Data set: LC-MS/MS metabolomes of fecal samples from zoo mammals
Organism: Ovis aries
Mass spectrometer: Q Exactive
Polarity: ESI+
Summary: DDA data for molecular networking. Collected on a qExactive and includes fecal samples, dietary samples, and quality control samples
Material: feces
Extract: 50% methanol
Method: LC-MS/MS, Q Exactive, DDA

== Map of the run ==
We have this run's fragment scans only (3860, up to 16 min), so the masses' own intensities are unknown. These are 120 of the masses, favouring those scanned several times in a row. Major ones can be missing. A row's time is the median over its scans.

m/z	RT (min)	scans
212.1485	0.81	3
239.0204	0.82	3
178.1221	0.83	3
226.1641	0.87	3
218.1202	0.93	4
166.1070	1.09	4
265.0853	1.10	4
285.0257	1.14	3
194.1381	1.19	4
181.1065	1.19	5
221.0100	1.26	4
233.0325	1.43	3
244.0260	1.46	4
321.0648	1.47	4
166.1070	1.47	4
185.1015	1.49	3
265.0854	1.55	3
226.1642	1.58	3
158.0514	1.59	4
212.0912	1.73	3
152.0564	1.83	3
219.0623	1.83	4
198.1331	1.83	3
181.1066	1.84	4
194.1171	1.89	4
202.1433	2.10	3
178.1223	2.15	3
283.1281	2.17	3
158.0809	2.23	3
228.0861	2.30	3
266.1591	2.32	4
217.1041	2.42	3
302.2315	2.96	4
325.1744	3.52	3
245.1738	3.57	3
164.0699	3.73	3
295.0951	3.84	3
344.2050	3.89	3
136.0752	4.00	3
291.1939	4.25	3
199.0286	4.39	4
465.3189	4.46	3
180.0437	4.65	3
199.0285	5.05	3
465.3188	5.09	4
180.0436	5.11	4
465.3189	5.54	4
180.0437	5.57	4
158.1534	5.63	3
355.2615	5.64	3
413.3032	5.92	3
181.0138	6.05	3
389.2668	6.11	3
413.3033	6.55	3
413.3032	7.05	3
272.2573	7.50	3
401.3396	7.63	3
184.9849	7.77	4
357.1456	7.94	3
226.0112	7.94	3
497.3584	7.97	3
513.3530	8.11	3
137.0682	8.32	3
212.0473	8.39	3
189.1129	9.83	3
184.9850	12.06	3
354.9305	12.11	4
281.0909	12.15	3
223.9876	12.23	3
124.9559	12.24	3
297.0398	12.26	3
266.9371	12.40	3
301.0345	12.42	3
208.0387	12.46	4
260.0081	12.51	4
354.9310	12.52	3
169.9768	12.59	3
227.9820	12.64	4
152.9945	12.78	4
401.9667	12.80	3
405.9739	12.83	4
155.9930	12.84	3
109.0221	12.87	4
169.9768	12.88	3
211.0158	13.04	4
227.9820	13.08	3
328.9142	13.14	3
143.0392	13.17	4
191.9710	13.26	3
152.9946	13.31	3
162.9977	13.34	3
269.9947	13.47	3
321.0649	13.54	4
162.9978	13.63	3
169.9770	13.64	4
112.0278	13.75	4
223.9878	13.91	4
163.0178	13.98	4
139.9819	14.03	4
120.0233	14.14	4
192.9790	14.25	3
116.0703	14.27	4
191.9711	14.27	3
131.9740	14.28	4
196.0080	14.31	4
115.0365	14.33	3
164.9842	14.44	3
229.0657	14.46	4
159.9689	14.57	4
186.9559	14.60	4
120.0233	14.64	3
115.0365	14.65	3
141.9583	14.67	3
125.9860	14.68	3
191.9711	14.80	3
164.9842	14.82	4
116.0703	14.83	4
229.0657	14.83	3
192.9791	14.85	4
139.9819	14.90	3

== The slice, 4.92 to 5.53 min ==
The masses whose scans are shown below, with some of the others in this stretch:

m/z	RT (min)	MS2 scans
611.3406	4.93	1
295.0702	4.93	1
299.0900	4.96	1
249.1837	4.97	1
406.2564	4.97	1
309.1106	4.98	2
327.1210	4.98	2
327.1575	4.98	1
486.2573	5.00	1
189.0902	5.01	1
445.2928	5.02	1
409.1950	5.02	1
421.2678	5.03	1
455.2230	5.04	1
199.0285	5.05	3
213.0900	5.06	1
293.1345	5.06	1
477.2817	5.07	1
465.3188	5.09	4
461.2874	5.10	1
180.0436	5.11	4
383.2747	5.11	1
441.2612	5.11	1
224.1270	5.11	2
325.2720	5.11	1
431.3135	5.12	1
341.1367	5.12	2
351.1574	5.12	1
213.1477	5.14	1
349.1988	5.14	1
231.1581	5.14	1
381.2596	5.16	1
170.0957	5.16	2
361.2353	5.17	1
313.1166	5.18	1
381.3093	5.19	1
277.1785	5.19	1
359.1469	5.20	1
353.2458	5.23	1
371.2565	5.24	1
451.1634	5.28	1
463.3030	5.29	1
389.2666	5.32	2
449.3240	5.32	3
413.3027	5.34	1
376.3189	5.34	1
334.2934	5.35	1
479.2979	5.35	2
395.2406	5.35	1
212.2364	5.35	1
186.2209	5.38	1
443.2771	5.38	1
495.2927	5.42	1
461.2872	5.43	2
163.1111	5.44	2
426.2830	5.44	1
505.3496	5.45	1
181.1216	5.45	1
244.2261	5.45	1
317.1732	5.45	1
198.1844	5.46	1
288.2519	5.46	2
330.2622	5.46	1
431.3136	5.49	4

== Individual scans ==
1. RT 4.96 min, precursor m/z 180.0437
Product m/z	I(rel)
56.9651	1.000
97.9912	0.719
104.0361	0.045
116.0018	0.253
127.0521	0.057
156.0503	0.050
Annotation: Reads as calcium adduct ion (CaC6H10N3O+). Confidence 0.94.

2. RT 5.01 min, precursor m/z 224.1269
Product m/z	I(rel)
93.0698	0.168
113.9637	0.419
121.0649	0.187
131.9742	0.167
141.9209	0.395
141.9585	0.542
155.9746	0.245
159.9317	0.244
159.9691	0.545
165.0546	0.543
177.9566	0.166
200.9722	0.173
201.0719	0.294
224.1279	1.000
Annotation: Ion formula probably C12H18NO3+. This spectrum alone may not be enough to confirm it. Much of the strong signal is not assigned to this ion.

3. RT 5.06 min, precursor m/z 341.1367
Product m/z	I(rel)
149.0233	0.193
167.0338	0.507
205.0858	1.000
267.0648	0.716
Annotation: Composition C20H21O5+; not identified further. Confidence 1.00.
Assigned peaks:
- 267.0648: C16H11O4+ (C4H10O lost)
- 205.0858: C12H13O3+
- 167.0338: C8H7O4+
- 149.0233: C8H5O3+

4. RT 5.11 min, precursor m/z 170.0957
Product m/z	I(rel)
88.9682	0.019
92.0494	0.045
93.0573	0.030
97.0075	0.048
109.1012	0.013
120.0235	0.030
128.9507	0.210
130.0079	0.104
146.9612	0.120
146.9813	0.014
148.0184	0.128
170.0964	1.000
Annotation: Ion formula probably C12H12N+.

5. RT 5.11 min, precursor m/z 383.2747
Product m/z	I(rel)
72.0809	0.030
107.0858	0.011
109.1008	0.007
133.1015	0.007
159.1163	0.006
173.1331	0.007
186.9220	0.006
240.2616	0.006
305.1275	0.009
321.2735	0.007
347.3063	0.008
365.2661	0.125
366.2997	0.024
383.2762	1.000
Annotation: Mass differences fit H2O to 365.2661. Low-mass fragments fit 159.1163 C12H15+, 133.1015 C10H13+, 109.1008 C8H13+, 107.0858 C8H11+, 72.0809 C4H10N+.

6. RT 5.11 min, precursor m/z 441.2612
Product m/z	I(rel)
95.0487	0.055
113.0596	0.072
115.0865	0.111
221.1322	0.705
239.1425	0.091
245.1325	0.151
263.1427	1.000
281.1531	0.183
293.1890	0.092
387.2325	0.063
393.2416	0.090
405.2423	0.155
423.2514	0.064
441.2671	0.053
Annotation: Composition C27H37O5+; not identified further. Confidence 1.00.
Assigned peaks:
- 441.2671: C27H37O5+ precursor
- 423.2514: C27H35O4+ (H2O lost)
- 405.2423: C27H33O3+ (2 H2O lost)
- 393.2416: C26H33O3+ (CH4O2 lost)
- 387.2325: C27H31O2+ (3 H2O lost)
- 293.1890: C21H25O+
- 281.1531: C19H21O2+
- 263.1427: C19H19O+
- 239.1425: C17H19O+
- 221.1322: C17H17+
- 113.0596: C6H9O2+
- 95.0487: C6H7O+

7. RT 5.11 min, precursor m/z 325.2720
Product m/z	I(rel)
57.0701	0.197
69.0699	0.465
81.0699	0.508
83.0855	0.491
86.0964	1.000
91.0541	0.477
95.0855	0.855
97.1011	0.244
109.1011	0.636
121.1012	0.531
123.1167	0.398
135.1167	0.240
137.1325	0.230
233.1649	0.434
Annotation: Low-mass fragments fit 137.1325 C10H17+, 135.1167 C10H15+, 123.1167 C9H15+, 121.1012 C9H13+, 109.1011 C8H13+, 97.1011 C7H13+, 95.0855 C7H11+, 91.0541 C7H7+, 86.0964 C5H12N+, 83.0855 C6H11+, 81.0699 C6H9+, 69.0699 C5H9+, 57.0701 C4H9+. Often a marker: 91.0541 (benzyl or tropylium), 86.0964 (leucine or isoleucine immonium); isomers are possible.

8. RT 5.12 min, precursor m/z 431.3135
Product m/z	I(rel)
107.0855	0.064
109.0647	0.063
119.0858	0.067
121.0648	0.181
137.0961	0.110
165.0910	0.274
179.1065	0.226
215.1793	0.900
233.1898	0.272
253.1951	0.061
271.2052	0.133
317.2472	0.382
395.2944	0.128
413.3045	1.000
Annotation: Composition C27H43O4+; not identified further. Confidence 1.00.
Assigned peaks:
- 413.3045: C27H41O3+ (H2O lost)
- 395.2944: C27H39O2+ (2 H2O lost)
- 317.2472: C21H33O2+
- 271.2052: C19H27O+
- 253.1951: C19H25+
- 233.1898: C16H25O+
- 215.1793: C16H23+
- 179.1065: C11H15O2+
- 165.0910: C10H13O2+
- 137.0961: C9H13O+
- 121.0648: C8H9O+
- 119.0858: C9H11+
- 109.0647: C7H9O+
- 107.0855: C8H11+

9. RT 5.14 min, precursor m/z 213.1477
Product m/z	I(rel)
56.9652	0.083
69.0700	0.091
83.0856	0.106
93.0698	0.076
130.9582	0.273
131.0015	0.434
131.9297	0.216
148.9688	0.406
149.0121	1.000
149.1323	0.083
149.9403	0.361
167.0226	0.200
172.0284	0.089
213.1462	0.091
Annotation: Composition C12H21O3+; not identified further. This ion alone may not settle the call. Much of the strong signal is not assigned to this ion.

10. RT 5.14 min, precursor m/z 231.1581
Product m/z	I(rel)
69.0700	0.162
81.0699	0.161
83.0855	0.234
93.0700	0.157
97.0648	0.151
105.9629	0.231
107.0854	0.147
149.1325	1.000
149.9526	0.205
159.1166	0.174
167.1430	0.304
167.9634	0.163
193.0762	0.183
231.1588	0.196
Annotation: Tentative: Dodecanedioic acid (C12H22O4, [M+H]+), O=C(O)CCCCCCCCCCC(=O)O, or a close isomer. The spectrum does not place double bonds or branches. Compound class: Lipids and lipid-like molecules / Fatty Acyls.
Assigned peaks:
- 231.1588: C12H23O4+ precursor
- 167.1430: C11H19O+ (CH2O2 + H2O lost)
- 159.1166: C12H15+
- 149.1325: C11H17+
- 107.0854: C8H11+
- 97.0648: C6H9O+
- 93.0700: C7H9+
- 83.0855: C6H11+
- 81.0699: C6H9+
- 69.0700: C5H9+

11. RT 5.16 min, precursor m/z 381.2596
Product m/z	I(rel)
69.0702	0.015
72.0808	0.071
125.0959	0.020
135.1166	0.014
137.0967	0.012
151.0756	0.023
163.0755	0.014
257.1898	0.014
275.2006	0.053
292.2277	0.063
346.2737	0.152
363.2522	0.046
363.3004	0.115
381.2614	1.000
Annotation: Low-mass fragments fit 151.0756 C9H11O2+, 135.1166 C10H15+, 125.0959 C8H13O+, 72.0808 C4H10N+, 69.0702 C5H9+.

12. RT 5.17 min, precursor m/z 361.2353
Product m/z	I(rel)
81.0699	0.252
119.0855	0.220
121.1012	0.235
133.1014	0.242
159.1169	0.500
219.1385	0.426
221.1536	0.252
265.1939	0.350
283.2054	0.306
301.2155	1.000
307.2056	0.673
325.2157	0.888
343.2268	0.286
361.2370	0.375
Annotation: Composition C22H33O4+; not identified further. Confidence 0.99.
Assigned peaks:
- 361.2370: C22H33O4+ precursor
- 343.2268: C22H31O3+ (H2O lost)
- 325.2157: C22H29O2+ (2 H2O lost)
- 307.2056: C22H27O+ (3 H2O lost)
- 301.2155: C20H29O2+ (C2H4O2 lost)
- 283.2054: C20H27O+ (C2H6O3 lost)
- 265.1939: C20H25+
- 221.1536: C14H21O2+
- 219.1385: C14H19O2+
- 159.1169: C12H15+
- 133.1014: C10H13+
- 121.1012: C9H13+
- 119.0855: C9H11+
- 81.0699: C6H9+

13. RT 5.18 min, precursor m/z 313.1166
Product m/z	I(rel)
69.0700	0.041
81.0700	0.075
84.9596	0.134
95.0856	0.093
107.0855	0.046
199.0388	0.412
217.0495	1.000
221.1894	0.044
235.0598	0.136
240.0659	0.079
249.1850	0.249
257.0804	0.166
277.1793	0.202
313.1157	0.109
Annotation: Formula candidates: C17H17N2O4+ 0.32. Low-mass fragments fit 95.0856 C7H11+, 81.0700 C6H9+.

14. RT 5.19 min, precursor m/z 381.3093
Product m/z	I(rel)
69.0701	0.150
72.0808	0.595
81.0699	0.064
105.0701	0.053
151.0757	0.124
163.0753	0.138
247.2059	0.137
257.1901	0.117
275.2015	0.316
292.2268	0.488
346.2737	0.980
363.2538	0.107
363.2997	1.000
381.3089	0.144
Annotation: C22H41N2O3+; most likely C22H40N2O3 as [M+H]+. No structure assigned. Confidence 0.92.
Assigned peaks:
- 381.3089: C22H41N2O3+ precursor
- 363.2997: C22H39N2O2+ (H2O lost)
- 346.2737: C22H36NO2+ (H2O + NH3 lost)
- 292.2268: C18H30NO2+ (C4H11NO lost)
- 247.2059: C17H27O+
- 163.0753: C10H11O2+
- 151.0757: C9H11O2+
- 105.0701: C8H9+
- 81.0699: C6H9+
- 72.0808: C4H10N+
- 69.0701: C5H9+

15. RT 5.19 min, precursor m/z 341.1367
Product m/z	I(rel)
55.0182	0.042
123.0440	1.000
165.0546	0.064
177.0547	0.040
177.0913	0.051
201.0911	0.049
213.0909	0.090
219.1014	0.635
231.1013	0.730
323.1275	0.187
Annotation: Composition C20H21O5+; not identified further. Confidence 0.98. Likely class: Linear 1,3-diarylpropanoids.
Assigned peaks:
- 323.1275: C20H19O4+ (H2O lost)
- 231.1013: C14H15O3+
- 219.1014: C13H15O3+
- 213.0909: C14H13O2+
- 201.0911: C13H13O2+
- 177.0913: C11H13O2+
- 177.0547: C10H9O3+
- 165.0546: C9H9O3+
- 123.0440: C7H7O2+
- 55.0182: C3H3O+

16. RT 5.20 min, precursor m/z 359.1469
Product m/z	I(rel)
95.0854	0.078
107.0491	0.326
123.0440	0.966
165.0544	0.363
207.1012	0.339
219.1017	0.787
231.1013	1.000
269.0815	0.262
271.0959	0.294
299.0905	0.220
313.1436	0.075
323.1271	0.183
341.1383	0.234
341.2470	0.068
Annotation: C20H23O6+; most likely C20H22O6 as [M+H]+. No structure assigned. Confidence 0.75.
Assigned peaks:
- 341.1383: C20H21O5+ (H2O lost)
- 323.1271: C20H19O4+ (2 H2O lost)
- 313.1436: C19H21O4+ (CH2O2 lost)
- 299.0905: C17H15O5+ (C3H8O lost)
- 271.0959: C16H15O4+ (C4H8O2 lost)
- 269.0815: C16H13O4+ (C4H10O2 lost)
- 231.1013: C14H15O3+
- 219.1017: C13H15O3+
- 207.1012: C12H15O3+
- 165.0544: C9H9O3+
- 123.0440: C7H7O2+
- 107.0491: C7H7O+
- 95.0854: C7H11+

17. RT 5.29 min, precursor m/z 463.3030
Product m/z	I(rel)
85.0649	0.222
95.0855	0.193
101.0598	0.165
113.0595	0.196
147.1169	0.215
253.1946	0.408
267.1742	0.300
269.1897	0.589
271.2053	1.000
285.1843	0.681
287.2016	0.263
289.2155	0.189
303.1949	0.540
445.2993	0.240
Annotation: Composition C27H43O6+; not identified further. Confidence 0.94.
Assigned peaks:
- 303.1949: C19H27O3+
- 289.2155: C19H29O2+
- 285.1843: C19H25O2+
- 271.2053: C19H27O+
- 269.1897: C19H25O+
- 253.1946: C19H25+
- 147.1169: C11H15+
- 113.0595: C6H9O2+
- 101.0598: C5H9O2+
- 95.0855: C7H11+
- 85.0649: C5H9O+

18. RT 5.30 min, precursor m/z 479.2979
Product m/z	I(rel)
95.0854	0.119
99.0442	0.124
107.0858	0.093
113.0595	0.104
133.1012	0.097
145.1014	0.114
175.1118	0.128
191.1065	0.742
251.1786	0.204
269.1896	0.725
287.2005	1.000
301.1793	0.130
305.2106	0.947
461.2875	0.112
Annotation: Composition C27H43O7+; not identified further. Confidence 0.98. Likely class: Steroids and steroid derivatives.
Assigned peaks:
- 305.2106: C19H29O3+
- 301.1793: C19H25O3+
- 287.2005: C19H27O2+
- 269.1896: C19H25O+
- 251.1786: C19H23+
- 191.1065: C12H15O2+
- 175.1118: C12H15O+
- 145.1014: C11H13+
- 133.1012: C10H13+
- 113.0595: C6H9O2+
- 107.0858: C8H11+
- 99.0442: C5H7O2+
- 95.0854: C7H11+

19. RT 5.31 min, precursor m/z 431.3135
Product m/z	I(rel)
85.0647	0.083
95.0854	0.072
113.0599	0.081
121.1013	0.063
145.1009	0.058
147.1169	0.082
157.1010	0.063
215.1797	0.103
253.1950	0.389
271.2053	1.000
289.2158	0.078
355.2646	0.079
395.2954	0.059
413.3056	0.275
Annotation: Composition C27H43O4+; not identified further. Confidence 1.00. Likely class: Steroids and steroid derivatives.
Assigned peaks:
- 413.3056: C27H41O3+ (H2O lost)
- 395.2954: C27H39O2+ (2 H2O lost)
- 289.2158: C19H29O2+
- 271.2053: C19H27O+
- 253.1950: C19H25+
- 215.1797: C16H23+
- 157.1010: C12H13+
- 147.1169: C11H15+
- 145.1009: C11H13+
- 121.1013: C9H13+
- 113.0599: C6H9O2+
- 95.0854: C7H11+
- 85.0647: C5H9O+

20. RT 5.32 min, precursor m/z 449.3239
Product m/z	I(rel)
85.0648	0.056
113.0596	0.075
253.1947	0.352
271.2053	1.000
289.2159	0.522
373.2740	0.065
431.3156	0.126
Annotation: Composition C27H45O5+; not identified further. Confidence 1.00. Likely class: Steroids and steroid derivatives.
Assigned peaks:
- 431.3156: C27H43O4+ (H2O lost)
- 373.2740: C24H37O3+ (C3H8O2 lost)
- 289.2159: C19H29O2+
- 271.2053: C19H27O+
- 113.0596: C6H9O2+
- 85.0648: C5H9O+

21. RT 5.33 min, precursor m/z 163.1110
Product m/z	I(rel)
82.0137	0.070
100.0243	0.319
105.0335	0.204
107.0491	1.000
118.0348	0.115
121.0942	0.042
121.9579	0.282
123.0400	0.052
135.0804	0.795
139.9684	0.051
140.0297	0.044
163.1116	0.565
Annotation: Ion formula probably C11H15O+. Possibly formed in the source. Confidence 0.68.
Assigned peaks:
- 163.1116: C11H15O+ precursor
- 135.0804: C9H11O+ (C2H4 lost)
- 107.0491: C7H7O+ (C4H8 lost)
- 105.0335: C7H5O+ (C4H10 lost)

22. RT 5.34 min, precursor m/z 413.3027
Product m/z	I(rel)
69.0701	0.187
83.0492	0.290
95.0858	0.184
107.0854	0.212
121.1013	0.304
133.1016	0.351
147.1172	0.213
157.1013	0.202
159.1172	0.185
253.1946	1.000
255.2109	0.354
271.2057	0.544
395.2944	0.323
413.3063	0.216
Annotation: Composition C27H41O3+; not identified further. Confidence 0.99. Likely class: Steroids and steroid derivatives.
Assigned peaks:
- 413.3063: C27H41O3+ precursor
- 395.2944: C27H39O2+ (H2O lost)
- 271.2057: C19H27O+
- 255.2109: C19H27+
- 253.1946: C19H25+
- 159.1172: C12H15+
- 157.1013: C12H13+
- 147.1172: C11H15+
- 133.1016: C10H13+
- 121.1013: C9H13+
- 107.0854: C8H11+
- 95.0858: C7H11+
- 83.0492: C5H7O+
- 69.0701: C5H9+

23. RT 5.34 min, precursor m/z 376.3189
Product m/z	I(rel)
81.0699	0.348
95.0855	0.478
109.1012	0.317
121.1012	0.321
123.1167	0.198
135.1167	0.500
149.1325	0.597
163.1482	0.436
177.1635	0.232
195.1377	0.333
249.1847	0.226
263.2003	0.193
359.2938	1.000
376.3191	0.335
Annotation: Composition C24H42NO2+; not identified further. Confidence 1.00. Likely class: Steroids and steroid derivatives.
Assigned peaks:
- 376.3191: C24H42NO2+ precursor
- 359.2938: C24H39O2+ (NH3 lost)
- 263.2003: C17H27O2+
- 249.1847: C16H25O2+
- 195.1377: C12H19O2+
- 177.1635: C13H21+
- 163.1482: C12H19+
- 149.1325: C11H17+
- 135.1167: C10H15+
- 123.1167: C9H15+
- 121.1012: C9H13+
- 109.1012: C8H13+
- 95.0855: C7H11+
- 81.0699: C6H9+

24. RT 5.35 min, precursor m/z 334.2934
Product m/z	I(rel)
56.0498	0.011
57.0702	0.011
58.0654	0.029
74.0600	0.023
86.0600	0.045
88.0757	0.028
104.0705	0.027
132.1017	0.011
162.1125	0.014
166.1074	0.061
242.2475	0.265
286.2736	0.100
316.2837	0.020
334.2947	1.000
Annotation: Composition C18H40NO4+; not identified further. Confidence 0.99. Likely class: Organonitrogen compounds.
Assigned peaks:
- 334.2947: C18H40NO4+ precursor
- 316.2837: C18H38NO3+ (H2O lost)
- 286.2736: C17H36NO2+ (CH4O2 lost)
- 242.2475: C15H32NO+ (C3H8O3 lost)
- 166.1074: C6H16NO4+
- 162.1125: C7H16NO3+
- 132.1017: C6H14NO2+
- 104.0705: C4H10NO2+
- 88.0757: C4H10NO+
- 86.0600: C4H8NO+
- 74.0600: C3H8NO+
- 58.0654: C3H8N+
- 57.0702: C4H9+
- 56.0498: C3H6N+

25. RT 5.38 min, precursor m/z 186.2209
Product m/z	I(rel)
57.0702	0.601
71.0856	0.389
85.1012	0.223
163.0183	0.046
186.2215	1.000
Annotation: Composition C12H28N+; not identified further. Confidence 1.00.
Assigned peaks:
- 186.2215: C12H28N+ precursor
- 85.1012: C6H13+
- 71.0856: C5H11+
- 57.0702: C4H9+

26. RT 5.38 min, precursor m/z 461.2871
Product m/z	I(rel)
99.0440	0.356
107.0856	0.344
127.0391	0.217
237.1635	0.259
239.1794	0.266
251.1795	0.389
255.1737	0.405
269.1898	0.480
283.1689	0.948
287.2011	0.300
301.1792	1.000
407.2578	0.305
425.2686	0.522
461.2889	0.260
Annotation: Ion formula probably C27H41O6+. Confidence 0.78. Likely class: Steroids and steroid derivatives.
Assigned peaks:
- 461.2889: C27H41O6+ precursor
- 425.2686: C27H37O4+ (2 H2O lost)
- 407.2578: C27H35O3+ (3 H2O lost)
- 301.1792: C19H25O3+
- 287.2011: C19H27O2+
- 283.1689: C19H23O2+
- 269.1898: C19H25O+
- 255.1737: C18H23O+
- 251.1795: C19H23+
- 239.1794: C18H23+
- 237.1635: C18H21+
- 127.0391: C6H7O3+
- 107.0856: C8H11+
- 99.0440: C5H7O2+

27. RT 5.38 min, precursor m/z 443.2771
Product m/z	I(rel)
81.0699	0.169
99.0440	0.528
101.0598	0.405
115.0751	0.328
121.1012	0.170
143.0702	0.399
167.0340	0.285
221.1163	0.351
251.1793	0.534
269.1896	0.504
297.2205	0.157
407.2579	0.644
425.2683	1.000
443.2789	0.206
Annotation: Composition C27H39O5+; not identified further. Confidence 1.00.
Assigned peaks:
- 443.2789: C27H39O5+ precursor
- 425.2683: C27H37O4+ (H2O lost)
- 407.2579: C27H35O3+ (2 H2O lost)
- 297.2205: C21H29O+
- 269.1896: C19H25O+
- 251.1793: C19H23+
- 221.1163: C13H17O3+
- 167.0340: C8H7O4+
- 143.0702: C7H11O3+
- 121.1012: C9H13+
- 115.0751: C6H11O2+
- 101.0598: C5H9O2+
- 99.0440: C5H7O2+
- 81.0699: C6H9+

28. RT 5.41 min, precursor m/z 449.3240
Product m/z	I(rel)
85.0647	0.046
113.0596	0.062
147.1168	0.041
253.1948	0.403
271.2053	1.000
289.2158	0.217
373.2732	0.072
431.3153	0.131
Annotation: Composition C27H45O5+; not identified further. Confidence 1.00.
Assigned peaks:
- 431.3153: C27H43O4+ (H2O lost)
- 373.2732: C24H37O3+ (C3H8O2 lost)
- 289.2158: C19H29O2+
- 271.2053: C19H27O+
- 147.1168: C11H15+
- 113.0596: C6H9O2+
- 85.0647: C5H9O+

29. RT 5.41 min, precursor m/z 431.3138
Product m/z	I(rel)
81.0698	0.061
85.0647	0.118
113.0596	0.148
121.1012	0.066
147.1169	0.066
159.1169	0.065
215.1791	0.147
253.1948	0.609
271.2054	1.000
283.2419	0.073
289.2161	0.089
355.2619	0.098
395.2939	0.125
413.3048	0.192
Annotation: Composition C27H43O4+; not identified further. Confidence 1.00.
Assigned peaks:
- 413.3048: C27H41O3+ (H2O lost)
- 395.2939: C27H39O2+ (2 H2O lost)
- 355.2619: C24H35O2+ (C3H8O2 lost)
- 289.2161: C19H29O2+
- 283.2419: C21H31+
- 271.2054: C19H27O+
- 253.1948: C19H25+
- 215.1791: C16H23+
- 159.1169: C12H15+
- 147.1169: C11H15+
- 121.1012: C9H13+
- 113.0596: C6H9O2+
- 85.0647: C5H9O+
- 81.0698: C6H9+

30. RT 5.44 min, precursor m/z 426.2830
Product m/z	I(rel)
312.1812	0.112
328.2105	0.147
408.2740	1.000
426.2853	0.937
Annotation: Ion formula probably C23H40NO6+. This ion alone may not settle the call. Confidence 0.53.
Assigned peaks:
- 426.2853: C23H40NO6+ precursor
- 408.2740: C23H38NO5+ (H2O lost)
- 328.2105: C17H30NO5+ (C6H10O lost)
- 312.1812: C16H26NO5+

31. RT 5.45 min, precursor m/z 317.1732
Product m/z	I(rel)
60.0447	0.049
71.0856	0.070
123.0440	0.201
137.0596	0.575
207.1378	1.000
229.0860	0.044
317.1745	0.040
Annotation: Composition C19H25O4+; not identified further. Confidence 0.98.
Assigned peaks:
- 317.1745: C19H25O4+ precursor
- 229.0860: C14H13O3+ (C5H12O lost)
- 207.1378: C13H19O2+
- 137.0596: C8H9O2+
- 123.0440: C7H7O2+
- 71.0856: C5H11+

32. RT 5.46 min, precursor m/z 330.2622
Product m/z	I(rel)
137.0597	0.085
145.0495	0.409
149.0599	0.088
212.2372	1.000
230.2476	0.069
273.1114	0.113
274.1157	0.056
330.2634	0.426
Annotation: C18H36NO4+; most likely C18H35NO4 as [M+H]+. No structure assigned. Confidence 0.95.
Assigned peaks:
- 330.2634: C18H36NO4+ precursor
- 230.2476: C14H32NO+
- 212.2372: C14H30N+
- 149.0599: C9H9O2+
- 145.0495: C6H9O4+
- 137.0597: C8H9O2+

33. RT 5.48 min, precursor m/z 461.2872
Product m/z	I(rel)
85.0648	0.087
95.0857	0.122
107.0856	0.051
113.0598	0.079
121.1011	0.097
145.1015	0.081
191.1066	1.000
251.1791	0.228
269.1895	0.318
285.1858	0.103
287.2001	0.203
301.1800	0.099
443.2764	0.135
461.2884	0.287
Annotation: Ion formula probably C27H41O6+. Confidence 0.89.
Assigned peaks:
- 461.2884: C27H41O6+ precursor
- 301.1800: C19H25O3+
- 287.2001: C19H27O2+
- 285.1858: C19H25O2+
- 269.1895: C19H25O+
- 251.1791: C19H23+
- 191.1066: C12H15O2+
- 145.1015: C11H13+
- 121.1011: C9H13+
- 113.0598: C6H9O2+
- 107.0856: C8H11+
- 95.0857: C7H11+
- 85.0648: C5H9O+

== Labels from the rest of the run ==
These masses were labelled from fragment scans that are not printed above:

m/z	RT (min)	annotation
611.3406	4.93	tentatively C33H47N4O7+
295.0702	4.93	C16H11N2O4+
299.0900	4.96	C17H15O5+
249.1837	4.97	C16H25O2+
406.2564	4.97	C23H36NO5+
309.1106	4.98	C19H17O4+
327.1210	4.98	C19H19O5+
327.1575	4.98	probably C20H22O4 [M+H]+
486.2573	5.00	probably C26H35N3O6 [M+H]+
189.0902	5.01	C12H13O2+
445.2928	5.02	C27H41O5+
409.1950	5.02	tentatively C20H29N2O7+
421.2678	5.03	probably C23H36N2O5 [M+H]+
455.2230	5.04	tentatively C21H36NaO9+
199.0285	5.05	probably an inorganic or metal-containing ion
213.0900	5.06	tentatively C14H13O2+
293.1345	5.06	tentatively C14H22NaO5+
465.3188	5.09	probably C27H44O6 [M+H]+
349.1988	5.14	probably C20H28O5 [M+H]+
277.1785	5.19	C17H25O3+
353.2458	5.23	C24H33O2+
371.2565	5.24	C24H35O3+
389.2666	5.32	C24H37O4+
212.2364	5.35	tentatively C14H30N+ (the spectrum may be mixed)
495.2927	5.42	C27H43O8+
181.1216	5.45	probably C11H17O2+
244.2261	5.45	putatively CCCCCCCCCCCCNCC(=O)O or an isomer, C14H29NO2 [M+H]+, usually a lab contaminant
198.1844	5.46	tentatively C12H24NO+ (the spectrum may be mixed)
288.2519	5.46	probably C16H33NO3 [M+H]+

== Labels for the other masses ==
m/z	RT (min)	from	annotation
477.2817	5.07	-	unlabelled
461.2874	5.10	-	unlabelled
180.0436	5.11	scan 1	probably a calcium adduct ion
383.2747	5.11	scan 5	unlabelled
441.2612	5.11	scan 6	C27H37O5+
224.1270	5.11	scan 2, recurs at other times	tentatively C12H18NO3+ (the spectrum may be mixed) (perhaps background, or a peak's tail)
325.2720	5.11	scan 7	unlabelled
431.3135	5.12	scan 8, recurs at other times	C27H43O4+ (perhaps background, or a peak's tail)
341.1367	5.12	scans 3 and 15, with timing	probably [M+H-H2O]+ of the molecule that gives 359.1469 (C20H22O6)
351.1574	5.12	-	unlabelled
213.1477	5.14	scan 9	probably C12H21O3+ (the spectrum may be mixed)
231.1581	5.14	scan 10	tentatively Dodecanedioic acid or an isomer, C12H22O4 [M+H]+
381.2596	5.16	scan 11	unlabelled
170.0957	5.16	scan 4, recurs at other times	tentatively C12H12N+ (perhaps background, or a peak's tail)
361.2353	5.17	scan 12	C22H33O4+
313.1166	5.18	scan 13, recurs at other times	unlabelled (perhaps background, or a peak's tail)
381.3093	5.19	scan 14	probably C22H40N2O3 [M+H]+
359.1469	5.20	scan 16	probably C20H22O6 [M+H]+
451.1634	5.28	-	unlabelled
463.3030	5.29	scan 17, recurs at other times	C27H43O6+ (perhaps background, or a peak's tail)
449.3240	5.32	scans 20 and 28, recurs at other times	C27H45O5+ (perhaps background, or a peak's tail)
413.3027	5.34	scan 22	C27H41O3+
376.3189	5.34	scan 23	C24H42NO2+
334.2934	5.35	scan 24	C18H40NO4+
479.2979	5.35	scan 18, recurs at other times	C27H43O7+ (perhaps background, or a peak's tail)
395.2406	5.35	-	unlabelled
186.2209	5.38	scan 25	C12H28N+
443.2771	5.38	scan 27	C27H39O5+
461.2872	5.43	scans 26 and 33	tentatively C27H41O6+
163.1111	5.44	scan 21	tentatively C11H15O+
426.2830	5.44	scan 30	tentatively C23H40NO6+
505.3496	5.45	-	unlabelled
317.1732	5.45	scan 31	C19H25O4+
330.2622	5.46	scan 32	probably C18H35NO4 [M+H]+
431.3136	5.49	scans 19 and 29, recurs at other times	C27H43O4+ (perhaps background, or a peak's tail)

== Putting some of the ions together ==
- At 5.20 min, 2 masses probably come from one molecule, C20H22O6: 359.1469 [M+H]+ and 341.1367 [M+H-H2O]+.